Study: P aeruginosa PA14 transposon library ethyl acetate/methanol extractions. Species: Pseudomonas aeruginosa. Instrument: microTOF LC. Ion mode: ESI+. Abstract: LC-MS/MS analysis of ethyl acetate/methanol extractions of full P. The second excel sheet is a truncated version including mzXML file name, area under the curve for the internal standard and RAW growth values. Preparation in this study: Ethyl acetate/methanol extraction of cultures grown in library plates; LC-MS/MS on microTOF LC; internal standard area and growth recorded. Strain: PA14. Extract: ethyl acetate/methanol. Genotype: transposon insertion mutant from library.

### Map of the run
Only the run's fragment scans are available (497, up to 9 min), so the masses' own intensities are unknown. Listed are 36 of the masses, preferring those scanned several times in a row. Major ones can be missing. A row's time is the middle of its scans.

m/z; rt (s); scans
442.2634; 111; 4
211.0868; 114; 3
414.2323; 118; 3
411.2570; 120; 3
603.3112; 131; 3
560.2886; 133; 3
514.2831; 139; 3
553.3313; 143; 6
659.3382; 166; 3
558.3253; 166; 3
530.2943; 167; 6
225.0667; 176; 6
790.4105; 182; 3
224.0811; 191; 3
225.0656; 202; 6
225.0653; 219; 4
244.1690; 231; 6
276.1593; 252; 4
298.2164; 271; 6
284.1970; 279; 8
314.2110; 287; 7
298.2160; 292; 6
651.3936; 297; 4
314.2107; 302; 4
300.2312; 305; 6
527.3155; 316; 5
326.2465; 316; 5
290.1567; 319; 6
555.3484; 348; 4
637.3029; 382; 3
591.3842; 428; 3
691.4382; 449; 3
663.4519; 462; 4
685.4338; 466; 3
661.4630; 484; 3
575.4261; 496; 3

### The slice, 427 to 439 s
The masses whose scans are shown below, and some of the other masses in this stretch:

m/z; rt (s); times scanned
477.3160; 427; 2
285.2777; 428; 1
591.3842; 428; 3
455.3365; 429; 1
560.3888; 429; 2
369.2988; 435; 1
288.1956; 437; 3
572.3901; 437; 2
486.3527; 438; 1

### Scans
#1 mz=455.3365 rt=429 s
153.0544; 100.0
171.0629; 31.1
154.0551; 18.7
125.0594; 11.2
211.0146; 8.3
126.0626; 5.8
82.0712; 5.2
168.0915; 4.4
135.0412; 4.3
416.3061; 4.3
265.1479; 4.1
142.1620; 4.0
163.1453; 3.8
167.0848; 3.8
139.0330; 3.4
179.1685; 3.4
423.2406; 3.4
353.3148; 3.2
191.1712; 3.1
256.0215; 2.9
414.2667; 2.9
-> Tentative composition C26H47O6+. This ion alone may not settle the call.
Peak assignments: 125.0594 C7H9O2+; 153.0544 C8H9O3+

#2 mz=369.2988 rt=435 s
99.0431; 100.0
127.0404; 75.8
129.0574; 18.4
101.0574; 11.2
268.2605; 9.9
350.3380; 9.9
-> Likely formula C22H40O4 ([M+H]+, ion C22H41O4+). A better scan would help confirm this.
Peak assignments: 99.0431 C5H7O2+; 127.0404 C6H7O3+

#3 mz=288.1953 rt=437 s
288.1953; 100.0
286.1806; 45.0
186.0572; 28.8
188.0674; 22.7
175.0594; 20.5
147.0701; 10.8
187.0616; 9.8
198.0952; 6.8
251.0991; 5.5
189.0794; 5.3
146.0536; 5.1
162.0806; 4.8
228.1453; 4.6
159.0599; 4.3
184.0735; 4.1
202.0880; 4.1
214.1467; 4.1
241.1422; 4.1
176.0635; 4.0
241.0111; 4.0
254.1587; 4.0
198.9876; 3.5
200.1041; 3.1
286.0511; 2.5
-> Tentative composition C18H26NO2+. A better scan would help confirm this.

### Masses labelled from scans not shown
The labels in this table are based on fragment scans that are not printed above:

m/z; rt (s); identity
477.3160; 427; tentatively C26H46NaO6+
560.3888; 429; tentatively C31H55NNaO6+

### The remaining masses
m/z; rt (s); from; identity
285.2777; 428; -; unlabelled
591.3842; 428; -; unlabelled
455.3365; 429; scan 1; tentatively C26H47O6+
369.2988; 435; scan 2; probably C22H40O4 [M+H]+
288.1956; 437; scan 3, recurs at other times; tentatively C18H26NO2+ (perhaps background, or a peak's tail)
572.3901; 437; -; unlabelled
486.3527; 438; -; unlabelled